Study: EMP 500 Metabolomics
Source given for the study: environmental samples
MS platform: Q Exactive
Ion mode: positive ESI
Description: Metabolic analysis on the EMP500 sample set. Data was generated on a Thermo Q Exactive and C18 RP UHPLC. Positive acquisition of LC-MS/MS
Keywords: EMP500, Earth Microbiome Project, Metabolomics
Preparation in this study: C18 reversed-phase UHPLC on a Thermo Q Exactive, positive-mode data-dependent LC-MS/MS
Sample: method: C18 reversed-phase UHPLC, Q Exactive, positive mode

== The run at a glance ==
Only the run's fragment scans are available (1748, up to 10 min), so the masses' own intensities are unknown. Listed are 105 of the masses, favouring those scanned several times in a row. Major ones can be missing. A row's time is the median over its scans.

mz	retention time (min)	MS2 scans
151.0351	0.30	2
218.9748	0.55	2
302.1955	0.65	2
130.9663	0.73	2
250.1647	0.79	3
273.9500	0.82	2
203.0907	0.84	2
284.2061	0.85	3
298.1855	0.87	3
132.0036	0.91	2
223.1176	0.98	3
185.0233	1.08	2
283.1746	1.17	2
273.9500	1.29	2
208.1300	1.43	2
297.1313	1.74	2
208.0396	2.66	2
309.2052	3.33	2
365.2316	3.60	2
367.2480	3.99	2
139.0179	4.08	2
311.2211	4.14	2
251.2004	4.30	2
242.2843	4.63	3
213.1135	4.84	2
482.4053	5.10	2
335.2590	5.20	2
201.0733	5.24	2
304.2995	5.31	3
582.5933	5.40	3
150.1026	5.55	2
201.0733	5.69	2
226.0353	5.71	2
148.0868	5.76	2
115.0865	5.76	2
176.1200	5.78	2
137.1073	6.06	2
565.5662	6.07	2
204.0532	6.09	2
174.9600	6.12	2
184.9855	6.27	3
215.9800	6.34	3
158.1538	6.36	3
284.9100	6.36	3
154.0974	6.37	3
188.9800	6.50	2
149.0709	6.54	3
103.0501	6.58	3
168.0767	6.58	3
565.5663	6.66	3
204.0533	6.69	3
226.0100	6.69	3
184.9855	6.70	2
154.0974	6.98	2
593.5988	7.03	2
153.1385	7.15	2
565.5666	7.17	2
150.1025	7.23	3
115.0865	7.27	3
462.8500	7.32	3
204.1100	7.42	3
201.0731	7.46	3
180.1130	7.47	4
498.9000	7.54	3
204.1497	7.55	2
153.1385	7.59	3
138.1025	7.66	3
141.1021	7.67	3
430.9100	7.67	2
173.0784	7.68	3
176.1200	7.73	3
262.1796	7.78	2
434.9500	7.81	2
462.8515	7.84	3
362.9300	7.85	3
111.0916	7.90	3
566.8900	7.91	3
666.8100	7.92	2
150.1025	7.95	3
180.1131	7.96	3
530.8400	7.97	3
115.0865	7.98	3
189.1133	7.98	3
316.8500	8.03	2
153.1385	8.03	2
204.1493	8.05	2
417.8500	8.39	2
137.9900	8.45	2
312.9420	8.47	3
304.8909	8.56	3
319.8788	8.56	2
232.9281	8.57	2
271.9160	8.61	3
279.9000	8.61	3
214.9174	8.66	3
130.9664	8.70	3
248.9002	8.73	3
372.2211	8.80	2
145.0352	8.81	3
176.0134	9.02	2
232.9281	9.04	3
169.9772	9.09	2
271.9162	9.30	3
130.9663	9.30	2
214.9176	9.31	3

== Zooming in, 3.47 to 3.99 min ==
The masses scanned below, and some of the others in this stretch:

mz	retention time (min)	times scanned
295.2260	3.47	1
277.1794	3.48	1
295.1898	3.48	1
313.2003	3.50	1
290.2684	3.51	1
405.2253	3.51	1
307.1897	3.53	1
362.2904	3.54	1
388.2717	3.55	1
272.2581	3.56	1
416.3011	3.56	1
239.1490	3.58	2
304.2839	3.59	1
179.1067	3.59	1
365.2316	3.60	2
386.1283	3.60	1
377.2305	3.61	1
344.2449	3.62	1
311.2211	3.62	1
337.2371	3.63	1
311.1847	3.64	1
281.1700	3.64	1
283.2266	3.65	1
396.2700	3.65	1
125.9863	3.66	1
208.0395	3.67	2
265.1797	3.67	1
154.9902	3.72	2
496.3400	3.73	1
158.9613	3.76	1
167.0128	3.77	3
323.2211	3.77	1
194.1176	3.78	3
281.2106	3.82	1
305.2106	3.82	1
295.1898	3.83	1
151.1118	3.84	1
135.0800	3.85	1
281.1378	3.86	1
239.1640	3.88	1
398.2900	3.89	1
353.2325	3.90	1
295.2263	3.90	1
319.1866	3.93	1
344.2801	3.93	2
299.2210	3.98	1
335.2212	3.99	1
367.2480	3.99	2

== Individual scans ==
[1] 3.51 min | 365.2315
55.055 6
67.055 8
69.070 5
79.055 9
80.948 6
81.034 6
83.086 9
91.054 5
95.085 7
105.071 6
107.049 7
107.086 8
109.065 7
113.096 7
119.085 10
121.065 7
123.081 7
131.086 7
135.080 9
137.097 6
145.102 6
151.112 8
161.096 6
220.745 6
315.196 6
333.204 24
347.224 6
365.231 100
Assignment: Peaks explained: 119.085 C9H11+, 83.086 C6H11+. C21H33O5+; most likely C21H32O5 as [M+H]+. No structure assigned.

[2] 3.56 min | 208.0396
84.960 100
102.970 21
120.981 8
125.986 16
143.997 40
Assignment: Probably not a sample metabolite as such: calcium adduct ion, CaC7H10N3O2+.

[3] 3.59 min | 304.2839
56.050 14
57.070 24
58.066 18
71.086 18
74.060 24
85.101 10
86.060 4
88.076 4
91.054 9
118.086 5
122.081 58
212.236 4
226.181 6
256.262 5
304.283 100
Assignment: Assigned ions: 122.081 C4H12NO3+, 74.060 C3H8NO+. [M+H]+ of C17H37NO3; a weak lead is N,N-bis(2-hydroxyethyl)tridecan-1-amine oxide, CCCCCCCCCCCCC[N+]([O-])(CCO)CCO or something close to it.

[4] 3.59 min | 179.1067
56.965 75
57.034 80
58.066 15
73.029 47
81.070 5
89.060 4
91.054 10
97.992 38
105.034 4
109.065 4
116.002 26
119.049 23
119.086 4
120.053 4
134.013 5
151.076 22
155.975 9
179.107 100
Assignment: Mass differences fit C2H4 to 151.076. Fragment formulas: 73.029 C3H5O2+, 57.034 C3H5O+. C11H15O2+; most likely C11H14O2 as [M+H]+. No structure assigned.
Chance of each structure for C11H14O2 [M+H]+:
1-(4-ethoxyphenyl)propan-1-one, CCOc1ccc(C(=O)CC)cc1, p=0.10
something else, p=0.90

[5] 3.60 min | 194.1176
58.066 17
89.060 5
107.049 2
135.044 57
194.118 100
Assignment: Mass differences fit C3H9N to 135.044. Fragment formulas: 135.044 C8H7O2+, 107.049 C7H7O+, 58.066 C3H8N+. C11H16NO2+; most likely C11H16NO2 as [M]+. No structure assigned.
Chance of each structure for C11H16NO2 [M]+:
(4-carboxyphenyl)methyl-trimethylazanium, C[N+](C)(C)Cc1ccc(C(=O)O)cc1, p=0.57
(3-carboxyphenyl)methyl-trimethylazanium, C[N+](C)(C)Cc1cccc(C(=O)O)c1, p=0.06
something else, p=0.37

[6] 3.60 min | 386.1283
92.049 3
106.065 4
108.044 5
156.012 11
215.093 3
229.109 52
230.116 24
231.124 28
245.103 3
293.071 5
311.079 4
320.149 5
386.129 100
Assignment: Fragment formulas: 231.124 C12H15N4O+, 229.109 C12H13N4O+, 156.012 C6H6NO2S+, 108.044 C6H6NO+. Level 3: related to the [M+H]+ ion of Sulfapyrazole, Cc1cc(NS(=O)(=O)c2ccc(N)cc2)n(-c2ccccc2)n1, with +C2H3NO (+57.0215 Da). 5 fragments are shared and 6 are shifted. So [M+H]+ of C18H19N5O3S. The scaffold is a hypothesis.

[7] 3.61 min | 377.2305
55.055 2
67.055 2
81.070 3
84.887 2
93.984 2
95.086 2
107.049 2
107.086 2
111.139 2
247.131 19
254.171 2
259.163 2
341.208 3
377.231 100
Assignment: Mass differences fit 2 H2O to 341.208. Fragment formulas: 247.131 C13H20NaO3+, 95.086 C7H11+, 81.070 C6H9+, 67.055 C5H7+. Ion formula probably C20H34NaO5+.
Chance of each structure for C20H34O5 [M+Na]+:
CCCCCCC=C1CC(CO)(COC(=O)CCCCCC)OC1=O, p=0.14
something else, p=0.86

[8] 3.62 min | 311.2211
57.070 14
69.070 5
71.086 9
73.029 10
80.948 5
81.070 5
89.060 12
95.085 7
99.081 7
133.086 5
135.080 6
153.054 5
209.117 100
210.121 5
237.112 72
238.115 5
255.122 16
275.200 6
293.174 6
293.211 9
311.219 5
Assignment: Assigned ions: 209.117 C12H17O3+, 73.029 C3H5O2+, 71.086 C5H11+, 57.070 C4H9+. Ion formula C18H31O4+; adduct and structure open.

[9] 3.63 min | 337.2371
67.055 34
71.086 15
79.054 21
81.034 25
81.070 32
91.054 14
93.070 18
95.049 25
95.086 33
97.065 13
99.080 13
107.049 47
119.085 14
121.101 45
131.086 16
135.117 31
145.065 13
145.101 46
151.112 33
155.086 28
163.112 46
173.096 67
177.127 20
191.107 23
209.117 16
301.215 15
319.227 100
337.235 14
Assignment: Fragment formulas: 319.227 C20H31O3+, 173.096 C12H13O+, 107.049 C7H7O+. Ion formula C20H33O4+; adduct and structure open.

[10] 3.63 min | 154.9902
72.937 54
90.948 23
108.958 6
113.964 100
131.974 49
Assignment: Likely inorganic or metal-containing ion.

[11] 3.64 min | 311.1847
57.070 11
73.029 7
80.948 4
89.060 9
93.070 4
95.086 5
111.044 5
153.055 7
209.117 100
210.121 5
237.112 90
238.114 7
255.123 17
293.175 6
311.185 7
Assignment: Mass differences fit C4H8 to 255.123. C17H27O5+; most likely C17H26O5 as [M+H]+. No structure assigned.

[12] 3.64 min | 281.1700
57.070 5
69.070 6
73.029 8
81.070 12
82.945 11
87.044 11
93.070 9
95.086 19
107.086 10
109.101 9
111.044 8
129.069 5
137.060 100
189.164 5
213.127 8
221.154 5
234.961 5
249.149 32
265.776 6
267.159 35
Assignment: Small ions: 107.086 C8H11+, 95.086 C7H11+, 93.070 C7H9+, 87.044 C4H7O2+, 81.070 C6H9+.

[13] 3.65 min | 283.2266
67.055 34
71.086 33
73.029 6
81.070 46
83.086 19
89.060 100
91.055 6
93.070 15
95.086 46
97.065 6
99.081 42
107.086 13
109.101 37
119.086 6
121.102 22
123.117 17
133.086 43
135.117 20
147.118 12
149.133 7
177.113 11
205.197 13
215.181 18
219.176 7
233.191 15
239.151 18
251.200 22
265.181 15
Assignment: Ion formula C17H31O3+; adduct and structure open.

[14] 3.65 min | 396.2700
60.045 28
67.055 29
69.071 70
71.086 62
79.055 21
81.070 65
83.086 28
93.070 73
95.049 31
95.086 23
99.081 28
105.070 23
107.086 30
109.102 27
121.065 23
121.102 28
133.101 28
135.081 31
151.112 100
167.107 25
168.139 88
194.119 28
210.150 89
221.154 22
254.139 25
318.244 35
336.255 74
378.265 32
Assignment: Small ions: 168.139 C10H18NO+, 151.112 C10H15O+, 93.070 C7H9+, 81.070 C6H9+, 69.071 C5H9+.

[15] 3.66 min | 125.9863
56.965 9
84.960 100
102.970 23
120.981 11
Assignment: Probably not a sample metabolite as such: calcium adduct ion, CaC3H4NO2+.

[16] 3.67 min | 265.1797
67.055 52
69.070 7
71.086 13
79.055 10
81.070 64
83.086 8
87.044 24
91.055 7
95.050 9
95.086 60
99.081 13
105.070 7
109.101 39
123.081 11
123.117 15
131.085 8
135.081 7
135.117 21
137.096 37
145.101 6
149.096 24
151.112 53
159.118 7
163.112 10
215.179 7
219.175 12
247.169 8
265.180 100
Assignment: Fragments: 151.112 C10H15O+, 95.086 C7H11+, 81.070 C6H9+. Ion formula C16H25O3+; adduct and structure open.

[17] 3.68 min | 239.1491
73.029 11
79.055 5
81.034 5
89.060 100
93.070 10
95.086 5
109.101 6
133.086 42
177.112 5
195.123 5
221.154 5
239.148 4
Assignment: Assigned product ions: 133.086 C6H13O3+, 89.060 C4H9O2+. [M+H]+ of C10H22O6, probably pentaethylene glycol, OCCOCCOCCOCCOCCO. Class: Organooxygen compounds.
Chance of each structure for C10H22O6 [M+H]+:
pentaethylene glycol, OCCOCCOCCOCCOCCO, p=0.86
something else, p=0.14

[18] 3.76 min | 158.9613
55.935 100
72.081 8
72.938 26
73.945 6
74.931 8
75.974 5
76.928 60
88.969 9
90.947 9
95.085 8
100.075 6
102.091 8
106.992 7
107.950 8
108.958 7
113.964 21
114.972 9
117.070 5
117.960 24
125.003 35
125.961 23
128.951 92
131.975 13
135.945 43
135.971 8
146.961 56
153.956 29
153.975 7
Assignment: Likely salt cluster ion.

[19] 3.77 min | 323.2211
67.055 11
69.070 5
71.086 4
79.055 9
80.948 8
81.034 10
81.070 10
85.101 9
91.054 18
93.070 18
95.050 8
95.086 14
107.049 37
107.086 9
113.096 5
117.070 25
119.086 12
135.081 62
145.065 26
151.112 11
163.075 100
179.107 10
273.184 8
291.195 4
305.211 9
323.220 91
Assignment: Ion formula C19H31O4+; adduct and structure open. This scan alone may not settle the call.

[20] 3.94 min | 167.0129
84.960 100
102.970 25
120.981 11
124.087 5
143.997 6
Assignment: Probably not a sample metabolite as such: calcium adduct ion, CaC5H7N2O2+.

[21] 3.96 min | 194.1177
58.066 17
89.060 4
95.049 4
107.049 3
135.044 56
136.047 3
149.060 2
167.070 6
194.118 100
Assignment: Mass differences fit C3H9N to 135.044. C11H16NO2+; most likely C11H16NO2 as [M]+. No structure assigned.
Chance of each structure for C11H16NO2 [M]+:
(4-carboxyphenyl)methyl-trimethylazanium, C[N+](C)(C)Cc1ccc(C(=O)O)cc1, p=0.57
(3-carboxyphenyl)methyl-trimethylazanium, C[N+](C)(C)Cc1cccc(C(=O)O)c1, p=0.06
something else, p=0.37

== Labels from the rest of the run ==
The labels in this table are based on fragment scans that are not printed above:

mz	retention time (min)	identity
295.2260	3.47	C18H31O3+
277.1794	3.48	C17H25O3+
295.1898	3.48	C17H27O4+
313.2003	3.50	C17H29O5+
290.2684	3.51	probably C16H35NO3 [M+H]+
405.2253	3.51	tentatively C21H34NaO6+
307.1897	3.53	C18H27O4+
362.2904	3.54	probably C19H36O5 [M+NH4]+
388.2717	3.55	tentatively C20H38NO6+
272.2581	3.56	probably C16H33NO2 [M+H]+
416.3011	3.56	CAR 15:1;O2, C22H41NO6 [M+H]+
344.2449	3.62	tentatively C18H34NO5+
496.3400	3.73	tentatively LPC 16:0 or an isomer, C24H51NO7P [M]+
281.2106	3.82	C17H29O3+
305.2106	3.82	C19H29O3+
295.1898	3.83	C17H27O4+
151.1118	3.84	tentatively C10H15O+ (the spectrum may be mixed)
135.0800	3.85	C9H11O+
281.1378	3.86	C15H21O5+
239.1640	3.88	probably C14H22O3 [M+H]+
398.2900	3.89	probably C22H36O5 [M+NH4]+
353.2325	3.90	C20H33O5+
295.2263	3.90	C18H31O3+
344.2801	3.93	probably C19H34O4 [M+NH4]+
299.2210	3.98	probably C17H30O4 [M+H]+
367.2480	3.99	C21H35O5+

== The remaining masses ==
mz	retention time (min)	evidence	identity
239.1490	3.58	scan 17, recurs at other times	likely pentaethylene glycol, C10H22O6 [M+H]+, usually a lab contaminant (perhaps background, or a peak's tail)
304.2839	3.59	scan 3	tentatively N,N-bis(2-hydroxyethyl)tridecan-1-amine oxide or an isomer, C17H37NO3 [M+H]+, usually a lab contaminant
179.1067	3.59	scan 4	probably C11H14O2 [M+H]+
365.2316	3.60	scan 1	probably C21H32O5 [M+H]+
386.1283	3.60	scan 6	probably C18H19N5O3S [M+H]+
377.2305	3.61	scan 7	tentatively C20H34NaO5+
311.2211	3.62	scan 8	C18H31O4+
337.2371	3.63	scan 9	C20H33O4+
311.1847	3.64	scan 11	probably C17H26O5 [M+H]+
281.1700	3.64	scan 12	unknown
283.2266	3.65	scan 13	C17H31O3+
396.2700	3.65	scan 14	unknown
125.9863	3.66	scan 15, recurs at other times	probably a calcium adduct ion (perhaps background, or a peak's tail)
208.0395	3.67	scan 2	probably a calcium adduct ion
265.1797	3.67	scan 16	C16H25O3+
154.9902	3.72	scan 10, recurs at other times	probably an inorganic or metal-containing ion (perhaps background, or a peak's tail)
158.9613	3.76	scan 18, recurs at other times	probably a salt cluster ion (perhaps background, or a peak's tail)
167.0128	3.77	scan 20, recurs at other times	probably a calcium adduct ion (perhaps background, or a peak's tail)
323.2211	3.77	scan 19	probably C19H31O4+
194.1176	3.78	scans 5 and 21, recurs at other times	probably C11H16NO2 [M]+ (perhaps background, or a peak's tail)
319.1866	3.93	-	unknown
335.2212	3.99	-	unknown